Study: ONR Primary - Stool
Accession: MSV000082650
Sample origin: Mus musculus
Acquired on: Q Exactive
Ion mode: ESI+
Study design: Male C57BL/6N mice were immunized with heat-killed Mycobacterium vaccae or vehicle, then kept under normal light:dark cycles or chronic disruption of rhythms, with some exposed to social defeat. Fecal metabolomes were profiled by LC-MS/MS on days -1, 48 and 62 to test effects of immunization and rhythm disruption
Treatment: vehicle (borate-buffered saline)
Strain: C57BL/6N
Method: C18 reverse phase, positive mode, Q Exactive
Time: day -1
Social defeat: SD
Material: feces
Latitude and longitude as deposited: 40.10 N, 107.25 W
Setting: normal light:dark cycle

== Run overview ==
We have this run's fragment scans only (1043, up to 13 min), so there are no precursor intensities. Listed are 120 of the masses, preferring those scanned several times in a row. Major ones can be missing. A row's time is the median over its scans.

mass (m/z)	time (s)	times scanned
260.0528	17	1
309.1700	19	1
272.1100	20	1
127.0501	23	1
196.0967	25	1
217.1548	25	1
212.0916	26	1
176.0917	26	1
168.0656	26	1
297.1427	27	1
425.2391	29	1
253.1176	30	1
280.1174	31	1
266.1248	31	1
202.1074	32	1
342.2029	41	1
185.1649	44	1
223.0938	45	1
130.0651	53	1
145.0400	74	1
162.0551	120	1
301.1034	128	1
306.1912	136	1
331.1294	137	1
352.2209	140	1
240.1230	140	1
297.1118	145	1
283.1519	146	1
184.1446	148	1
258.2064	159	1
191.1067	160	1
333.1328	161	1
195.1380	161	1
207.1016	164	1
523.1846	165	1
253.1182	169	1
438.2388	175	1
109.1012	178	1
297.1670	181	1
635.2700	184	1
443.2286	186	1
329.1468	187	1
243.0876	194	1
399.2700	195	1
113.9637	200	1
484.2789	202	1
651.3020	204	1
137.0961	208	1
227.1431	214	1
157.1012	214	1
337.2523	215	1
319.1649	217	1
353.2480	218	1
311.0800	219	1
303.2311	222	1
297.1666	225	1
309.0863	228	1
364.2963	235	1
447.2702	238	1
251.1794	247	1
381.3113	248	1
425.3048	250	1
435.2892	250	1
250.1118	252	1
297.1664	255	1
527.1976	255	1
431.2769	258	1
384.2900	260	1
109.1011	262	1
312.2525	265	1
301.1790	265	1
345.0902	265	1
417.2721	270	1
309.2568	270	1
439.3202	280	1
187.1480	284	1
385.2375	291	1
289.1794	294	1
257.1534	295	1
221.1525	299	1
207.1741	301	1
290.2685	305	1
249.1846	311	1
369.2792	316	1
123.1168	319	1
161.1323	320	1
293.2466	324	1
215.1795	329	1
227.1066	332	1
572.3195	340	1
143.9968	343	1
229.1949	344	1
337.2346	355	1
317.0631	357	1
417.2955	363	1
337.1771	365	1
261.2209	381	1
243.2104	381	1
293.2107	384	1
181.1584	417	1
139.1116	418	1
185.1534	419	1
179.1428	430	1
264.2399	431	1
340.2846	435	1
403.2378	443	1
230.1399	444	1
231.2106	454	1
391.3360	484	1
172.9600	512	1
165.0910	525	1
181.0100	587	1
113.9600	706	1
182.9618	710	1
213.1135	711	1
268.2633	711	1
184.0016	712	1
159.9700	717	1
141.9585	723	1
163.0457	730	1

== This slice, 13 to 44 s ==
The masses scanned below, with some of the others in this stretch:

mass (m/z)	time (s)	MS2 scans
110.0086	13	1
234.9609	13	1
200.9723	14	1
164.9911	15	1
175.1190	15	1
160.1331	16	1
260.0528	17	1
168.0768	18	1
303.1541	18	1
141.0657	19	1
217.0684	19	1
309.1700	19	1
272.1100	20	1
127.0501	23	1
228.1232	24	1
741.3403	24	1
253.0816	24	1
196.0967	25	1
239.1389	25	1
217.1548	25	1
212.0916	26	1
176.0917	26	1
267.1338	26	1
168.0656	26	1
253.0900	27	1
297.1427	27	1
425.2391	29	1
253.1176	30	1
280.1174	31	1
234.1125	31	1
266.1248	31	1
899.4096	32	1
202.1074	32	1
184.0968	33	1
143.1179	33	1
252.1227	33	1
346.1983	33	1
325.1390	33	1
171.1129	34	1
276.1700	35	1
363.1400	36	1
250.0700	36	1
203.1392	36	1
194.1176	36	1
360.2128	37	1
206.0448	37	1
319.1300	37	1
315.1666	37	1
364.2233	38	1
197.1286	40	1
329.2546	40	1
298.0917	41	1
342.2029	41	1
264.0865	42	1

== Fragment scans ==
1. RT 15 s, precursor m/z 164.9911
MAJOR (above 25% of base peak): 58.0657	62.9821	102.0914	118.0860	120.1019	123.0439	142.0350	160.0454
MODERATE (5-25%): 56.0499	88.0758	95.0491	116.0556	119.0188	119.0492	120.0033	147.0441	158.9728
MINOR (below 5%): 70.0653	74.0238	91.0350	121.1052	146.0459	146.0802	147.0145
Not annotated.

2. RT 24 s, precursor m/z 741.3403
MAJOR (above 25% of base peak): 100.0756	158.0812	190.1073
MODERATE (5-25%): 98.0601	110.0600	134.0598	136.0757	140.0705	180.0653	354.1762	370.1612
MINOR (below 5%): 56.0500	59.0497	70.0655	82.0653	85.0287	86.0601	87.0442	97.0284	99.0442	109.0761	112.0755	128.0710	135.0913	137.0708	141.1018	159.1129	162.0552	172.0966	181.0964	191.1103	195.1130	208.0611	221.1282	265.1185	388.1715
Low-mass fragments fit 158.0812 C7H12NO3+, 140.0705 C7H10NO2+, 110.0600 C6H8NO+, 100.0756 C5H10NO+, 98.0601 C5H8NO+. Ranked ion formulas (unconfirmed): C39H53N2O10S+ 0.18.

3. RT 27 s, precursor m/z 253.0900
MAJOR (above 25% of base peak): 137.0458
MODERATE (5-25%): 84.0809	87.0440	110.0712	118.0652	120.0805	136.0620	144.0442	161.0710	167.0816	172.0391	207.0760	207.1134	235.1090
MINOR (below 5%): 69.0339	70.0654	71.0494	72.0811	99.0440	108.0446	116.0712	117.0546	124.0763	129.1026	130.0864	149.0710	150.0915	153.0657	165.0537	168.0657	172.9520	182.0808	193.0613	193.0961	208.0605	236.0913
Likely formula C10H12N4O4 ([M+H]+, ion C10H13N4O4+).
Candidates for C10H12N4O4 [M+H]+, with the chance of each:
- Deoxyinosine, O=c1[nH]cnc2c1ncn2C1CC(O)C(CO)O1 (19%)
- O=c1[nH]cnc2c1ncn2C1OC(CO)CC1O (3%)
- something else (78%)

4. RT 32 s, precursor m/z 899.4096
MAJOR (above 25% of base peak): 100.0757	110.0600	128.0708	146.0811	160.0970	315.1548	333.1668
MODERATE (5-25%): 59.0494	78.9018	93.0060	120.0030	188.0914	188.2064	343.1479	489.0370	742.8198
Low-mass fragments fit 160.0970 C7H14NO3+, 146.0811 C6H12NO3+, 128.0708 C6H10NO2+, 110.0600 C6H8NO+, 100.0757 C5H10NO+.

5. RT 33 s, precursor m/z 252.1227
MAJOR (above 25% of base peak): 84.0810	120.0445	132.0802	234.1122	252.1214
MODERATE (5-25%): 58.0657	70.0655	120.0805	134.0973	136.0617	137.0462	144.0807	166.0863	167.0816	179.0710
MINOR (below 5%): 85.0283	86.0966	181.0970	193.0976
Losses from the precursor: H2O to 234.1122, C5H8O4 to 120.0805. Likely formula C13H17NO4 ([M+H]+, ion C13H18NO4+).

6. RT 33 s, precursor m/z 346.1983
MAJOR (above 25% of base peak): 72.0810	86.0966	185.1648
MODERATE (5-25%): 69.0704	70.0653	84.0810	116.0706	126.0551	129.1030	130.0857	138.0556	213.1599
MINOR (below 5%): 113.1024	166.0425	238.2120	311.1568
Tentatively Leu-Asp-Val, CC(C)CC(N)C(=O)NC(CC(=O)O)C(=O)NC(C(=O)O)C(C)C or a related isomer (C15H27N3O6, [M+H]+).

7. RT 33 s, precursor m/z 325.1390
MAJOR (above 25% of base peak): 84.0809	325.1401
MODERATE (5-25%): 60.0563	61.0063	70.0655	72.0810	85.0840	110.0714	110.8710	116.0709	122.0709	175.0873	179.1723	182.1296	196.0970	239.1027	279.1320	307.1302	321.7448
Losses from the precursor: C5H7NO3 to 196.0970. Ion formula probably C15H21N2O6+.

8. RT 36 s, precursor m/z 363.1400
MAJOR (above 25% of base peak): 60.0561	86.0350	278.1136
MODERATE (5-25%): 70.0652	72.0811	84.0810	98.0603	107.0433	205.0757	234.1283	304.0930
Low-mass fragments fit 98.0603 C5H8NO+, 84.0810 C5H10N+, 72.0811 C4H10N+, 70.0652 C4H8N+.

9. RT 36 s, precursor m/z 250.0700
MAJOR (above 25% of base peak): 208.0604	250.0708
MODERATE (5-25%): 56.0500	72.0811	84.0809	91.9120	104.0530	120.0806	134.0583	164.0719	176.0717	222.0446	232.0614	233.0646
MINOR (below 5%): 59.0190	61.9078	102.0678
Losses from the precursor: C2H2O to 208.0604. Likely formula C12H11NO5 ([M+H]+, ion C12H12NO5+). This scan alone may not settle the call.
Candidates for C12H11NO5 [M+H]+, with the chance of each:
- CC(=O)C(=Cc1cc(O)cc([N+](=O)[O-])c1)C(C)=O (in silico) (7%)
- 2-acetamido-3-(1,3-benzodioxol-5-yl)prop-2-enoic acid, CC(=O)NC(=Cc1ccc2c(c1)OCO2)C(=O)O (6%)
- (5-methoxy-3-methyl-4,7-dioxo-1H-indol-2-yl) acetate, COC1=CC(=O)c2[nH]c(OC(C)=O)c(C)c2C1=O (5%)
- something else (82%)

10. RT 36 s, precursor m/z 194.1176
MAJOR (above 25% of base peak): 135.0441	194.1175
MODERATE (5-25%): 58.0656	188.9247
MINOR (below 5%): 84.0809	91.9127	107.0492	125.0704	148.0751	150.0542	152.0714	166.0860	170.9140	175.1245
Losses from the precursor: C3H9N to 135.0441. Tentatively (4-carboxyphenyl)methyl-trimethylazanium, C[N+](C)(C)Cc1ccc(C(=O)O)cc1 (C11H16NO2, [M]+).
Candidates for C11H16NO2 [M]+, with the chance of each:
- (4-carboxyphenyl)methyl-trimethylazanium, C[N+](C)(C)Cc1ccc(C(=O)O)cc1 (56%)
- (3-carboxyphenyl)methyl-trimethylazanium, C[N+](C)(C)Cc1cccc(C(=O)O)c1 (6%)
- something else (38%)

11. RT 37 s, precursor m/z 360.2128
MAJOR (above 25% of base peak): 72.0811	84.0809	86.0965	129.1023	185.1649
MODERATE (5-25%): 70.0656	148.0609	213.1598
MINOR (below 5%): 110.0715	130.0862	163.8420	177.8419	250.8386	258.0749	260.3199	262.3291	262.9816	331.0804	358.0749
Likely formula C16H29N3O6 ([M+H]+, ion C16H30N3O6+). Likely class: Polypeptides.
Candidates for C16H29N3O6 [M+H]+, with the chance of each:
- Val-Ile-Glu, CCC(C)C(NC(=O)C(N)C(C)C)C(=O)NC(CCC(=O)O)C(=O)O (6%)
- Leu-Val-Glu, CC(C)CC(N)C(=O)NC(C(=O)NC(CCC(=O)O)C(=O)O)C(C)C (4%)
- Ile-Val-Glu, CCC(C)C(N)C(=O)NC(C(=O)NC(CCC(=O)O)C(=O)O)C(C)C (4%)
- something else (86%)

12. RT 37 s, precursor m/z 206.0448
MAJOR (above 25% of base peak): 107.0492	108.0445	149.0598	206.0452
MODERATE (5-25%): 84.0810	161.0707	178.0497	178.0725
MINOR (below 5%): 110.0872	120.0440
Ion formula probably C10H8NO4+.
Candidates for C10H7NO4 [M+H]+, with the chance of each:
- xanthurenic acid, O=C(O)c1cc(O)c2cccc(O)c2n1 (42%)
- something else (58%)

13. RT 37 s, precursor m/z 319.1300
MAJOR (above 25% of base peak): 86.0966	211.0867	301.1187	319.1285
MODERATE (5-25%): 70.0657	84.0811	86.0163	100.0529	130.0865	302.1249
Likely formula C16H18N2O5 ([M+H]+, ion C16H19N2O5+).
Candidates for C16H18N2O5 [M+H]+, with the chance of each:
- 1-(9H-pyrido[3,4-b]indol-1-yl)pentane-1,2,3,4,5-pentol, OCC(O)C(O)C(O)C(O)c1nccc2c1[nH]c1ccccc12 (in silico) (11%)
- OCc1cc2c([nH]c3ccccc32)c(C(O)C(O)C(O)CO)n1 (6%)
- 1-(1H-perimidin-2-yl)pentane-1,2,3,4,5-pentol, OCC(O)C(O)C(O)C(O)C1=Nc2cccc3cccc(c23)N1 (4%)
- something else (79%)

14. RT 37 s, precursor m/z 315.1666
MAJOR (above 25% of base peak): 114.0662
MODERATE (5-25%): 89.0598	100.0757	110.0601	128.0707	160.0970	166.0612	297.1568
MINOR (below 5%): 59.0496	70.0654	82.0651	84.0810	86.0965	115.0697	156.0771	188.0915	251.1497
Likely formula C13H22N4O5 ([M+H]+, ion C13H23N4O5+). This scan alone may not settle the call.

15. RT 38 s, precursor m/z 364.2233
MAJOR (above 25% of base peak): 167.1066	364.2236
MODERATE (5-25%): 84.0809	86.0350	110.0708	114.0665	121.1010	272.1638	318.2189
Losses from the precursor: CH2O2 to 318.2189. Ion formula probably C19H30N3O4+. This scan alone may not settle the call.

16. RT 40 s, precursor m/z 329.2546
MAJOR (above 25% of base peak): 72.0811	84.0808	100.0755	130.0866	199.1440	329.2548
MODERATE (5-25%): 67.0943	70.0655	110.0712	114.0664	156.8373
Low-mass fragments fit 130.0866 C6H12NO2+, 100.0755 C5H10NO+, 84.0808 C5H10N+, 72.0811 C4H10N+, 70.0655 C4H8N+. Ranked ion formulas (unconfirmed): C16H33N4O3+ 0.78. Top candidate: [M+H]+ of C16H32N4O3.

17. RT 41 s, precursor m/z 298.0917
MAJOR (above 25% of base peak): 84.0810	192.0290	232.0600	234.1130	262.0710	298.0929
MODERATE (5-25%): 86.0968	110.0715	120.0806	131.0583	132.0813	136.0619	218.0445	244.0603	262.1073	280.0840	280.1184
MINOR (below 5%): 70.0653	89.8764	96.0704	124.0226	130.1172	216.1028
Losses from the precursor: 2 H2O to 262.0710, 3 H2O to 244.0603. Likely formula C13H15NO7 ([M+H]+, ion C13H16NO7+). This scan alone may not settle the call.

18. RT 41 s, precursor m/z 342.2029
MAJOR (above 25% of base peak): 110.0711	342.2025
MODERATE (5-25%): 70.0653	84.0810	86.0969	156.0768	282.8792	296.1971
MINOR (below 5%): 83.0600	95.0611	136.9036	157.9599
Losses from the precursor: CH2O2 to 296.1971. Likely formula C16H27N3O5 ([M+H]+, ion C16H28N3O5+). Likely class: Carboxylic acids and derivatives.
Candidates for C16H27N3O5 [M+H]+, with the chance of each:
- O=C(CC(O)CCCCCCCO)NC(Cc1cnc[nH]1)C(=O)O (in silico) (16%)
- something else (84%)

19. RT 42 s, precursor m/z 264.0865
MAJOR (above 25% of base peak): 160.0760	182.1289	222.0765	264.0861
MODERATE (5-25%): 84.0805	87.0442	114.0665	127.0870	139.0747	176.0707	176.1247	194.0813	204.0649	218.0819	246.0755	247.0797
Losses from the precursor: H2O to 246.0755, C2H2O to 222.0765, CH2O2 to 218.0819, C2H4O2 to 204.0649. Low-mass fragments fit 127.0870 C6H11N2O+, 114.0665 C4H8N3O+, 87.0442 C4H7O2+, 84.0805 C5H10N+.

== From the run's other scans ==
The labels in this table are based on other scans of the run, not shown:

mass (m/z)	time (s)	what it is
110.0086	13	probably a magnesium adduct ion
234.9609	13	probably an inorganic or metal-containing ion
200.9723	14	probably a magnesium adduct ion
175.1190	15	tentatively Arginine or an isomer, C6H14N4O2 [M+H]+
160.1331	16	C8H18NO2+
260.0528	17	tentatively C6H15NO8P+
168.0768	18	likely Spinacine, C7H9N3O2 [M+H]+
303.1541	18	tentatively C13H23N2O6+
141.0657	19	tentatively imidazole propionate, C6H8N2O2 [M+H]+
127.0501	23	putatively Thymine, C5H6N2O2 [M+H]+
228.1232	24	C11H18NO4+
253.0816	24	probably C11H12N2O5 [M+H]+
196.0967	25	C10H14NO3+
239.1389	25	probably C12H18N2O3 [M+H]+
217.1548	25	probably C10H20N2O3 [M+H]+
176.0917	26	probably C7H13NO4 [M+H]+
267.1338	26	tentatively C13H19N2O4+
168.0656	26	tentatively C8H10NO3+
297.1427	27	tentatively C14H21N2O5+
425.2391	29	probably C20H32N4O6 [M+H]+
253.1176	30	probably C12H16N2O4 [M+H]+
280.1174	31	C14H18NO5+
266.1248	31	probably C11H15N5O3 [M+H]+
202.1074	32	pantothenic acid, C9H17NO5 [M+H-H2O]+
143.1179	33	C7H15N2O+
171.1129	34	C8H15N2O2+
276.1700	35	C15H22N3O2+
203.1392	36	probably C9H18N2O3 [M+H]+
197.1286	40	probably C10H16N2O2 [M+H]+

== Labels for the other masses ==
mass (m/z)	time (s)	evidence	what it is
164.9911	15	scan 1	not assigned
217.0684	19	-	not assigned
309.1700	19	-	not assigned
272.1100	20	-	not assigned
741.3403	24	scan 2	not assigned
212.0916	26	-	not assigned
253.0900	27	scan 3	probably C10H12N4O4 [M+H]+
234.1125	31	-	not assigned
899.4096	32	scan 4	not assigned
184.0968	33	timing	probably [M+H-2H2O]+ of the molecule that gives 202.1074 (pantothenic acid)
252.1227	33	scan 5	probably C13H17NO4 [M+H]+
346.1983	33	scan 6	tentatively Leu-Asp-Val or an isomer, C15H27N3O6 [M+H]+
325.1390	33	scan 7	tentatively C15H21N2O6+
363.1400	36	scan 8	not assigned
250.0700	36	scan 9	probably C12H11NO5 [M+H]+
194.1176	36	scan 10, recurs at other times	tentatively (4-carboxyphenyl)methyl-trimethylazanium, C11H16NO2 [M]+, usually a lab contaminant (perhaps background, or a peak's tail)
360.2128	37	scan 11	probably C16H29N3O6 [M+H]+
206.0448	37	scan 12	tentatively C10H8NO4+
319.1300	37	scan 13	probably C16H18N2O5 [M+H]+
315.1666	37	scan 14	probably C13H22N4O5 [M+H]+
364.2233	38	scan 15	tentatively C19H30N3O4+
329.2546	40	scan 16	not assigned
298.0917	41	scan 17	probably C13H15NO7 [M+H]+
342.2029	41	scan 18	probably C16H27N3O5 [M+H]+
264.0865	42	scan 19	not assigned

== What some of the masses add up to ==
- At 32 s, 2 masses probably come from one molecule, pantothenic acid (C9H17NO5): 202.1074 [M+H-H2O]+ and 184.0968 [M+H-2H2O]+.